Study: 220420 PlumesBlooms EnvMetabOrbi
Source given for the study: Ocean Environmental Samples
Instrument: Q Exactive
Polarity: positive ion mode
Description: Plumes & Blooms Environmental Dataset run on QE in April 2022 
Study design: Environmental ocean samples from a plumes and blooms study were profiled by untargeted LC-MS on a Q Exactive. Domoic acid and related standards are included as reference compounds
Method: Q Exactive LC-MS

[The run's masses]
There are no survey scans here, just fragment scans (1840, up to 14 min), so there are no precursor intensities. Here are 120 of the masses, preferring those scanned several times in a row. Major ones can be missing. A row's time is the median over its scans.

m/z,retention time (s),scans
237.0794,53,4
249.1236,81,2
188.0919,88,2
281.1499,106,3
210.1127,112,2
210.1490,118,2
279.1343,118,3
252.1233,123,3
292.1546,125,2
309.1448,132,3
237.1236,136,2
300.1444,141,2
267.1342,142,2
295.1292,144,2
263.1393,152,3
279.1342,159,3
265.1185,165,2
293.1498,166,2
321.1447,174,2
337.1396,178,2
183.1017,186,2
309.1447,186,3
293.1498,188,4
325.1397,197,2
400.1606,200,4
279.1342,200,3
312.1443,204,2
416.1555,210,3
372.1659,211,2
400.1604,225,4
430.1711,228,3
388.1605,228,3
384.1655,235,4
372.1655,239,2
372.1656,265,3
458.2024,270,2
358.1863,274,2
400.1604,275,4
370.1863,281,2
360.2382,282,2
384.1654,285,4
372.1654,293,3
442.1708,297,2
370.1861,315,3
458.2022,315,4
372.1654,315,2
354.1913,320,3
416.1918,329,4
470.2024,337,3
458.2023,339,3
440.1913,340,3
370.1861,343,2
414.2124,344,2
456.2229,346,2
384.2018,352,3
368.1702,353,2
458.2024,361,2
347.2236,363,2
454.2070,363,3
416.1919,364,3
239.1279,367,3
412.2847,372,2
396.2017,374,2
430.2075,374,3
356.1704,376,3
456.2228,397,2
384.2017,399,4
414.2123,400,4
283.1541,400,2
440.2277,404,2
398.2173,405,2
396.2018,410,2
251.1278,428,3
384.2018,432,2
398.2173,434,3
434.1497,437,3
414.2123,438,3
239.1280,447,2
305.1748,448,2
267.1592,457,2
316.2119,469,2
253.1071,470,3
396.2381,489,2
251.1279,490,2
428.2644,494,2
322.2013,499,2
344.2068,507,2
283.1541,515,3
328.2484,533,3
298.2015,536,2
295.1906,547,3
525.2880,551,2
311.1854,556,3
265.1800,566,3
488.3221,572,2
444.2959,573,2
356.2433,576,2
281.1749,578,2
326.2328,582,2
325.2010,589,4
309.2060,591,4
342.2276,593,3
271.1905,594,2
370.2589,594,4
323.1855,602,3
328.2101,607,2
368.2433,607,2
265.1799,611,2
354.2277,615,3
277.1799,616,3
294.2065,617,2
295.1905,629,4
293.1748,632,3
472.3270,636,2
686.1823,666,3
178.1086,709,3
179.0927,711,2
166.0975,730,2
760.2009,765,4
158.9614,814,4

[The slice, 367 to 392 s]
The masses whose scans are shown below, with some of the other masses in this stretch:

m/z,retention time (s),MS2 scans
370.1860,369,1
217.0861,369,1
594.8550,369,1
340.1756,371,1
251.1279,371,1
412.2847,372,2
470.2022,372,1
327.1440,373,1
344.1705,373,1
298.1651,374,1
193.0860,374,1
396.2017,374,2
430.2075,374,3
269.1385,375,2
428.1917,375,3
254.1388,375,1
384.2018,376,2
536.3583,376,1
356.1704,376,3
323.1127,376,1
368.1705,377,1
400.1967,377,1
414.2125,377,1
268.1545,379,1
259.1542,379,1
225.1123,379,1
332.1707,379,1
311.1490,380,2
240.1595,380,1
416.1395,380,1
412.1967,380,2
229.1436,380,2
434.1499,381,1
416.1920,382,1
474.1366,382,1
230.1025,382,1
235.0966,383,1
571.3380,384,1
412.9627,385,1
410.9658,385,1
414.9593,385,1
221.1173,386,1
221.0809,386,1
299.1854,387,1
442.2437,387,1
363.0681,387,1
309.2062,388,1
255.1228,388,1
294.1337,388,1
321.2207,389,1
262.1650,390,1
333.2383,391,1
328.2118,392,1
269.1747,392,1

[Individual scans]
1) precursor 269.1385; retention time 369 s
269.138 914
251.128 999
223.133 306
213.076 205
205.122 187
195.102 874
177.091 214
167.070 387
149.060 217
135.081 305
C14H21O5+; most likely C14H20O5 as [M+H]+. No structure assigned. Estimated probability 0.89.

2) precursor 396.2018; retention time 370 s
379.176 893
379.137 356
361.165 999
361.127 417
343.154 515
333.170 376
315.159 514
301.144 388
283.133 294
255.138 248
C20H30NO7+; most likely C20H26O7 as [M+NH4]+. No structure assigned. Estimated probability 0.96.

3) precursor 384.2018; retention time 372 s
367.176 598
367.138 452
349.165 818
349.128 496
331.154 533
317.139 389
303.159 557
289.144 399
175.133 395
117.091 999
C19H30NO7+; most likely C19H26O7 as [M+NH4]+. No structure assigned. Estimated probability 0.96.

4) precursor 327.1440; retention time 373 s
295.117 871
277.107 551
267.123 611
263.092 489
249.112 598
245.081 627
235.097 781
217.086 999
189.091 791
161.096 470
Ion formula C16H23O7+; adduct and structure open. Estimated probability 1.00.

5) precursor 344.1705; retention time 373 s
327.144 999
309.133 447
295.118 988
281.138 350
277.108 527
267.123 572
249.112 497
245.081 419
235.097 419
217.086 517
C16H26NO7+; most likely C16H22O7 as [M+NH4]+. No structure assigned. Estimated probability 1.00.

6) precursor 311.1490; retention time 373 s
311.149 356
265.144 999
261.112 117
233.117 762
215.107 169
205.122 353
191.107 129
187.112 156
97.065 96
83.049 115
C16H23O6+; most likely C16H22O6 as [M+H]+. No structure assigned. Estimated probability 0.97.

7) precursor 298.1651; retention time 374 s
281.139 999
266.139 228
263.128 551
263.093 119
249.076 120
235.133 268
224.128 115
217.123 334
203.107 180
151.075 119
Ion formula C15H24NO5+; adduct and structure open. Estimated probability 1.00.

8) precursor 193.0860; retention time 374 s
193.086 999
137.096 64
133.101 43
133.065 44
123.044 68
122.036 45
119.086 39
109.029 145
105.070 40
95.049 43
Ion formula C11H13O3+; adduct and structure open. Estimated probability 1.00.

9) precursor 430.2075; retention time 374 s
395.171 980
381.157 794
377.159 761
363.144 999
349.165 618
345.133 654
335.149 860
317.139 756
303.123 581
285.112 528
C20H32NO9+; most likely C20H28O9 as [M+NH4]+. No structure assigned. Estimated probability 0.97.

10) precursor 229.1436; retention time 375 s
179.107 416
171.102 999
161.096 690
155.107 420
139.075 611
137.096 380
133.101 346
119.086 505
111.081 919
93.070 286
C12H21O4+; most likely C12H20O4 as [M+H]+. No structure assigned. Estimated probability 0.90.

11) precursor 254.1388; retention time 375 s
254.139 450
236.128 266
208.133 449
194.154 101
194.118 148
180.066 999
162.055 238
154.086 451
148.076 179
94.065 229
C13H20NO4+; most likely C13H19NO4 as [M+H]+. No structure assigned. Estimated probability 0.84.

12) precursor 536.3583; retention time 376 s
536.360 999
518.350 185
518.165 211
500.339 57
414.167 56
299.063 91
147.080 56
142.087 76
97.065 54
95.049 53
Tentative composition C30H50NO7+. Estimated probability 0.57.

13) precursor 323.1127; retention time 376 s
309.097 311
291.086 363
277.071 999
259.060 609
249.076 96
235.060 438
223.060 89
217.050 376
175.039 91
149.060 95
Ion formula C16H19O7+; adduct and structure open. Estimated probability 1.00.

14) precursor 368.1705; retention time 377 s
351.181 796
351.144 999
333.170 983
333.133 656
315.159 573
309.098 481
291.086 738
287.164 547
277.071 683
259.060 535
Ion formula C18H26NO7+; adduct and structure open. This ion alone may not settle the call. Estimated probability 0.92.

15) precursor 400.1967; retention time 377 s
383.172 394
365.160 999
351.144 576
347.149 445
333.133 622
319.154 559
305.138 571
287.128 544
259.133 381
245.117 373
Ion formula C19H30NO8+; adduct and structure open. Estimated probability 1.00.

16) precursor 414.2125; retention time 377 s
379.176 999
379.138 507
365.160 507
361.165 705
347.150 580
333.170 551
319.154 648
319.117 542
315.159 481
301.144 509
C20H32NO8+; most likely C20H28O8 as [M+NH4]+. No structure assigned. Estimated probability 0.99.

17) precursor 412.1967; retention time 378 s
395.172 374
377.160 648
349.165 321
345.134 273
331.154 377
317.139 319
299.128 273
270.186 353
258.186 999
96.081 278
Ion formula C20H30NO8+; adduct and structure open. Estimated probability 1.00.

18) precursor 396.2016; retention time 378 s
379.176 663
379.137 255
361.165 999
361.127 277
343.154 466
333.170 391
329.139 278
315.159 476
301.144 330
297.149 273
C20H30NO7+; most likely C20H26O7 as [M+NH4]+. No structure assigned. Estimated probability 0.96.

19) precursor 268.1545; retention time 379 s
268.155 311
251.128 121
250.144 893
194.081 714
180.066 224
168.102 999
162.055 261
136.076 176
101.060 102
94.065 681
Ion formula C14H22NO4+; adduct and structure open. Estimated probability 1.00.

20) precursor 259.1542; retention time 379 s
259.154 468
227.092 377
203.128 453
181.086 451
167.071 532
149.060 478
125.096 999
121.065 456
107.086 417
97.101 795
Ion formula C13H23O5+; adduct and structure open. Estimated probability 1.00.
Chance of each structure for C13H22O5 [M+H]+:
O=C(O)CCCCCCCC(=O)OCC=CCO (in silico) 6%
10-(oxiran-2-ylmethoxy)-10-oxodecanoic acid, O=C(O)CCCCCCCCC(=O)OCC1CO1 6%
none of these 88%

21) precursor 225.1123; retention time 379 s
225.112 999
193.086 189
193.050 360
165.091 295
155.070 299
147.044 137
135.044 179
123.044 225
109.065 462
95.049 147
Ion formula C12H17O4+; adduct and structure open. Estimated probability 0.97.

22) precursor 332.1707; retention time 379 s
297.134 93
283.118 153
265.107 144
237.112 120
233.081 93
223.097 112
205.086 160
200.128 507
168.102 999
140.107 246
Tentative composition C15H26NO7+. Estimated probability 0.84.

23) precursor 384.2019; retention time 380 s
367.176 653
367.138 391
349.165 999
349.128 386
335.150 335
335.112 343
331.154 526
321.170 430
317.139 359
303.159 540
C19H30NO7+; most likely C19H26O7 as [M+NH4]+. No structure assigned. Estimated probability 0.96.

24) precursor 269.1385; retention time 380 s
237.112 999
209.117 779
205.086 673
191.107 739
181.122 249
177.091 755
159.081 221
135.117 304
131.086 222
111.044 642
Ion formula C14H21O5+; adduct and structure open. Estimated probability 1.00.

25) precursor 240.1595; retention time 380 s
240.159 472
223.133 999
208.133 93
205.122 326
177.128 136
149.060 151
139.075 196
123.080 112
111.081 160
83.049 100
Ion formula C13H22NO3+; adduct and structure open. Estimated probability 1.00.

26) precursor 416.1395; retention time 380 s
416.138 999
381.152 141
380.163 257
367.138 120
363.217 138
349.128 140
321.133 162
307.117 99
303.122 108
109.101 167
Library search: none. Formula: undetermined. Neutral losses: HCl to 380.163. Small ions: 109.101 C8H13+.

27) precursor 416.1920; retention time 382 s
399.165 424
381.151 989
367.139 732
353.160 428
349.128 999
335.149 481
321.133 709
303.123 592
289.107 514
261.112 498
C19H30NO9+; most likely C19H26O9 as [M+NH4]+. No structure assigned. Estimated probability 0.98.

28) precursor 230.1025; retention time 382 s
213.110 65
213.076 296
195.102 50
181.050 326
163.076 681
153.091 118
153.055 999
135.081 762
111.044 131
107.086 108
Ion formula C10H16NO5+; adduct and structure open. Estimated probability 1.00.

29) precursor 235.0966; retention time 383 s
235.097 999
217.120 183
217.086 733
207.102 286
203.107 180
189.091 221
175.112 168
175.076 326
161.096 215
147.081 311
Ion formula C13H15O4+; adduct and structure open. Estimated probability 0.99.

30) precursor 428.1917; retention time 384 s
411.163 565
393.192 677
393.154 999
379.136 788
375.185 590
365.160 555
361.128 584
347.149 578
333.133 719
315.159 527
C20H30NO9+; most likely C20H26O9 as [M+NH4]+. No structure assigned. Estimated probability 0.94.

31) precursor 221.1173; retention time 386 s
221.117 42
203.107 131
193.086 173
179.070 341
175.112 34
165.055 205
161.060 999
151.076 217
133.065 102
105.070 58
Ion formula C13H17O3+; adduct and structure open. Estimated probability 0.99.

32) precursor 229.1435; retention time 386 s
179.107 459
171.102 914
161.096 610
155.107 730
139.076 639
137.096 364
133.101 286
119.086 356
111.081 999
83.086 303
C12H21O4+; most likely C12H20O4 as [M+H]+. No structure assigned. Estimated probability 0.90.

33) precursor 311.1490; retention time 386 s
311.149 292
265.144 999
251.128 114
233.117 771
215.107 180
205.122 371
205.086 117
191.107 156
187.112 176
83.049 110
C16H23O6+; most likely C16H22O6 as [M+H]+. No structure assigned. Estimated probability 0.97.

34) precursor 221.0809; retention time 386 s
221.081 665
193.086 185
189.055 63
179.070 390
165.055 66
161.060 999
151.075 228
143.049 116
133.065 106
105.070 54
Ion formula C12H13O4+; adduct and structure open. Estimated probability 1.00.

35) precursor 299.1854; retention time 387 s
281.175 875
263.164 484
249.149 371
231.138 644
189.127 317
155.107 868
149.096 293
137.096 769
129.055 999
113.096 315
The ion is best explained as C16H27O5+.

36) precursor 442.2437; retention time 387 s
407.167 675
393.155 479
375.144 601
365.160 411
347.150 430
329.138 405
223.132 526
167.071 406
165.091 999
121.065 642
C22H36NO8+; most likely C22H32O8 as [M+NH4]+. No structure assigned. Estimated probability 0.95.

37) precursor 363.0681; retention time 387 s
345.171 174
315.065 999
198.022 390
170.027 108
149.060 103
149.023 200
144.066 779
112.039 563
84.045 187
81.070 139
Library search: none. Formula candidates: C13H19N2O6S2+ 0.17. Neutral losses: CH4S to 315.065. Small ions: 144.066 C6H10NO3+, 112.039 C5H6NO2+, 84.045 C4H6NO+, 81.070 C6H9+.

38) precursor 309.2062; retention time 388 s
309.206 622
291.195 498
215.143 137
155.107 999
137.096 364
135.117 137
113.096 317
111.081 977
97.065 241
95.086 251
Ion formula C18H29O4+; adduct and structure open. Estimated probability 0.99.

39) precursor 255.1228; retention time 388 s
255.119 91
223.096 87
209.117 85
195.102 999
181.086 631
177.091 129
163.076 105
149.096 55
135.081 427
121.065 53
C13H19O5+; most likely C13H18O5 as [M+H]+. No structure assigned. Estimated probability 0.92.

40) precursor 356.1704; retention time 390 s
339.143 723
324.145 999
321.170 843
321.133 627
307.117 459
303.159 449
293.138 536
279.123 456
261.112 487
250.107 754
Ion formula C17H26NO7+; adduct and structure open. Estimated probability 1.00.

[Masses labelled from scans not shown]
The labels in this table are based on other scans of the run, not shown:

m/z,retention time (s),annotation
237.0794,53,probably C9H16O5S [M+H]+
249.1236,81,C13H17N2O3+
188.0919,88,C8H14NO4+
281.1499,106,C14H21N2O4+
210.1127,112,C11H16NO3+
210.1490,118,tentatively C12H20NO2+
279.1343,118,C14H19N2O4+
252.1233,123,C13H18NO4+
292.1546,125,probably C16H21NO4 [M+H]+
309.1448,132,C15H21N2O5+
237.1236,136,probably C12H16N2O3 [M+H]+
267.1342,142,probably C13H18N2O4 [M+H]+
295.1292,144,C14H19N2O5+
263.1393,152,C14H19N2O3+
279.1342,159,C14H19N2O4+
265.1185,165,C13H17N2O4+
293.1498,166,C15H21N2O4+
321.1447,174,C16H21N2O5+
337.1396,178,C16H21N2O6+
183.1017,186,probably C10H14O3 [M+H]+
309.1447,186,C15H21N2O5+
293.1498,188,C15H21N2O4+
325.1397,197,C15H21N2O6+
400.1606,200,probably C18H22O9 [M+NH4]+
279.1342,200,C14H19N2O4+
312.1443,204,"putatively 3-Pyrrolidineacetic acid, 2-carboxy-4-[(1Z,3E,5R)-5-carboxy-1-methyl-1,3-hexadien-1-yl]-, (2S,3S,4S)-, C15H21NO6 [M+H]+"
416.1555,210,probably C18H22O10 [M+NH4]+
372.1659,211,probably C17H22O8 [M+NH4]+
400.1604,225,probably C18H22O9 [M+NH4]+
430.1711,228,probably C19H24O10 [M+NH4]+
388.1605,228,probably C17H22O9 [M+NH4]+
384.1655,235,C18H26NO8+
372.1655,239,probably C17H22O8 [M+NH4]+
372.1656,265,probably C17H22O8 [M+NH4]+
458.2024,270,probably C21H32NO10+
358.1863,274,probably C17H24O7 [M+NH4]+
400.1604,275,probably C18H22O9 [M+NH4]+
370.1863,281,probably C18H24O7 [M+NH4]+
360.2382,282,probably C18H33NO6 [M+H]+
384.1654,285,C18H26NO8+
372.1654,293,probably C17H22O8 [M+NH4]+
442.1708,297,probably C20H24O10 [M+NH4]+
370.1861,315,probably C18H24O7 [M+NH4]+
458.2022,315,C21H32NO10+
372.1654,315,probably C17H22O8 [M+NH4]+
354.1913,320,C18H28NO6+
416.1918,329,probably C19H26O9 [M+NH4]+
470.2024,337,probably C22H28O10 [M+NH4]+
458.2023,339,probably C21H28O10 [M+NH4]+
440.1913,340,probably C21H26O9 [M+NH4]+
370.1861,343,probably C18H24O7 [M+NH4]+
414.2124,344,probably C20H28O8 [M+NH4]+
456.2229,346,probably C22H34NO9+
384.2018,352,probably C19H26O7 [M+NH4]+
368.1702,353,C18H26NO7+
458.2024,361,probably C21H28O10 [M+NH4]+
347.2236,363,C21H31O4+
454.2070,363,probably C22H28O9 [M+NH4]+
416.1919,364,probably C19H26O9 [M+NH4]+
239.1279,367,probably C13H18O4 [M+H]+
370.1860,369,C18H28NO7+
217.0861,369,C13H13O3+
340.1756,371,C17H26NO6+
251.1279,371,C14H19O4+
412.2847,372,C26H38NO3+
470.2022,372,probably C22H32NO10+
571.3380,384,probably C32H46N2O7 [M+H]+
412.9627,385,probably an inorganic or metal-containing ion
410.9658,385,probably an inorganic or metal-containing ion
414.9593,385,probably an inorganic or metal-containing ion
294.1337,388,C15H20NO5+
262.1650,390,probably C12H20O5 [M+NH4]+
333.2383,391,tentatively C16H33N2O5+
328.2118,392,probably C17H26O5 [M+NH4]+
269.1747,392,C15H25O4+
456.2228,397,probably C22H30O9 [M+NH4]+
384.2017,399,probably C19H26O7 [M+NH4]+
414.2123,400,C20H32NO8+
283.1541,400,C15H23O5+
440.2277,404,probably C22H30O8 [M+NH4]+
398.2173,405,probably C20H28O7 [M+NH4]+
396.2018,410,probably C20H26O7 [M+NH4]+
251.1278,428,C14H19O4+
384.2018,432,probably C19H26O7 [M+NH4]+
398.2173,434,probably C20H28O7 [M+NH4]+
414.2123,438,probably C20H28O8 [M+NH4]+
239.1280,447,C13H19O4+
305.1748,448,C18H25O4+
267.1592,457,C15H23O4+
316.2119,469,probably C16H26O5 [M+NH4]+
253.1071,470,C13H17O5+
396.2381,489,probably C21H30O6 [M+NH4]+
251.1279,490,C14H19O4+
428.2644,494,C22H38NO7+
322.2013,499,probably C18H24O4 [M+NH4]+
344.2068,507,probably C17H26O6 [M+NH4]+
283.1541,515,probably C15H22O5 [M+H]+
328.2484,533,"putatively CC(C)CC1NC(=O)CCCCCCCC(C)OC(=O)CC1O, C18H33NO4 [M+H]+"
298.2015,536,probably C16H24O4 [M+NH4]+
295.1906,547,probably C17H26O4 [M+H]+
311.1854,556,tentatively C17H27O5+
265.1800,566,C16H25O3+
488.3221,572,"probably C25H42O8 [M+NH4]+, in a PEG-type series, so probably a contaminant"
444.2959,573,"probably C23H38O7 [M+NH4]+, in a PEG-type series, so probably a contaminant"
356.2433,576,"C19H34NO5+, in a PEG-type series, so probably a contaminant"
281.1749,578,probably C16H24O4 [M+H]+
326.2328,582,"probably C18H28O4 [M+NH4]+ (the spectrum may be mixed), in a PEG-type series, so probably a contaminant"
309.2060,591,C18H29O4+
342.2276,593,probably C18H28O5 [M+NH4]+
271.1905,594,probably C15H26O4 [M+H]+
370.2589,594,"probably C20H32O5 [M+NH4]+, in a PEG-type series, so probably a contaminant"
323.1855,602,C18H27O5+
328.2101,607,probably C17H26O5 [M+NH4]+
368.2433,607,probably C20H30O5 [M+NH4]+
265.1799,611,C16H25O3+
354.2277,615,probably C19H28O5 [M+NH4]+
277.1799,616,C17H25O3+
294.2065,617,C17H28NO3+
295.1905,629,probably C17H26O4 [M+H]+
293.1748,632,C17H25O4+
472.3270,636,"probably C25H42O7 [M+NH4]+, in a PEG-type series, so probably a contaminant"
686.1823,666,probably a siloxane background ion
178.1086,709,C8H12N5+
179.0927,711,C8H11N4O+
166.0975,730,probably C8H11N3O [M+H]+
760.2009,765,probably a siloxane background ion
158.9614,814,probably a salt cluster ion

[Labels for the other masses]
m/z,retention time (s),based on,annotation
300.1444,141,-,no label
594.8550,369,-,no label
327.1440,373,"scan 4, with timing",probably [M+H]+ of the molecule that gives 344.1705 (C16H22O7)
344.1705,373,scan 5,probably C16H22O7 [M+NH4]+
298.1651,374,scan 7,C15H24NO5+
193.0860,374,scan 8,C11H13O3+
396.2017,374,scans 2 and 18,probably C20H26O7 [M+NH4]+
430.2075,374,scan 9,probably C20H28O9 [M+NH4]+
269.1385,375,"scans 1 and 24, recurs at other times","probably C14H20O5 [M+H]+ (perhaps background, or a peak's tail)"
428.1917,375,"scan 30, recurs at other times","probably C20H26O9 [M+NH4]+ (perhaps background, or a peak's tail)"
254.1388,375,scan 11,probably C13H19NO4 [M+H]+
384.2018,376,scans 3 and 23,probably C19H26O7 [M+NH4]+
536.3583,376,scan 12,tentatively C30H50NO7+
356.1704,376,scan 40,C17H26NO7+
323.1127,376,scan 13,C16H19O7+
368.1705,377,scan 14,probably C18H26NO7+
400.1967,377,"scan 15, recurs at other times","C19H30NO8+ (perhaps background, or a peak's tail)"
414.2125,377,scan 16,probably C20H28O8 [M+NH4]+
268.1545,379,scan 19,C14H22NO4+
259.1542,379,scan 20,C13H23O5+
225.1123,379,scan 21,C12H17O4+
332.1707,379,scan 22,tentatively C15H26NO7+
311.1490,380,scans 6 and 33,probably C16H22O6 [M+H]+
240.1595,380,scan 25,C13H22NO3+
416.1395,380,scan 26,no label
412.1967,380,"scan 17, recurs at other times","C20H30NO8+ (perhaps background, or a peak's tail)"
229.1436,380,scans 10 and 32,probably C12H20O4 [M+H]+
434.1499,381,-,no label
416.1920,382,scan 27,probably C19H26O9 [M+NH4]+
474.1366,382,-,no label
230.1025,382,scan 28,C10H16NO5+
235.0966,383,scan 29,C13H15O4+
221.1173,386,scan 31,C13H17O3+
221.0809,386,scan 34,C12H13O4+
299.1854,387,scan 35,C16H27O5+
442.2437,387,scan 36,probably C22H32O8 [M+NH4]+
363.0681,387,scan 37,no label
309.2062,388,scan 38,C18H29O4+
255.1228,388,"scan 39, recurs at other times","probably C13H18O5 [M+H]+ (perhaps background, or a peak's tail)"
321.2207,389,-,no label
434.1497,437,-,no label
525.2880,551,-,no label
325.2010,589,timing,probably [M+H]+ of the molecule that gives 342.2276 (C18H28O5)

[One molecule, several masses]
- At 373 s, 2 masses probably come from one molecule, C16H22O7: 344.1705 [M+NH4]+ and 327.1440 [M+H]+.
- At 593 s, 2 masses probably come from one molecule, C18H28O5: 342.2276 [M+NH4]+ and 325.2010 [M+H]+.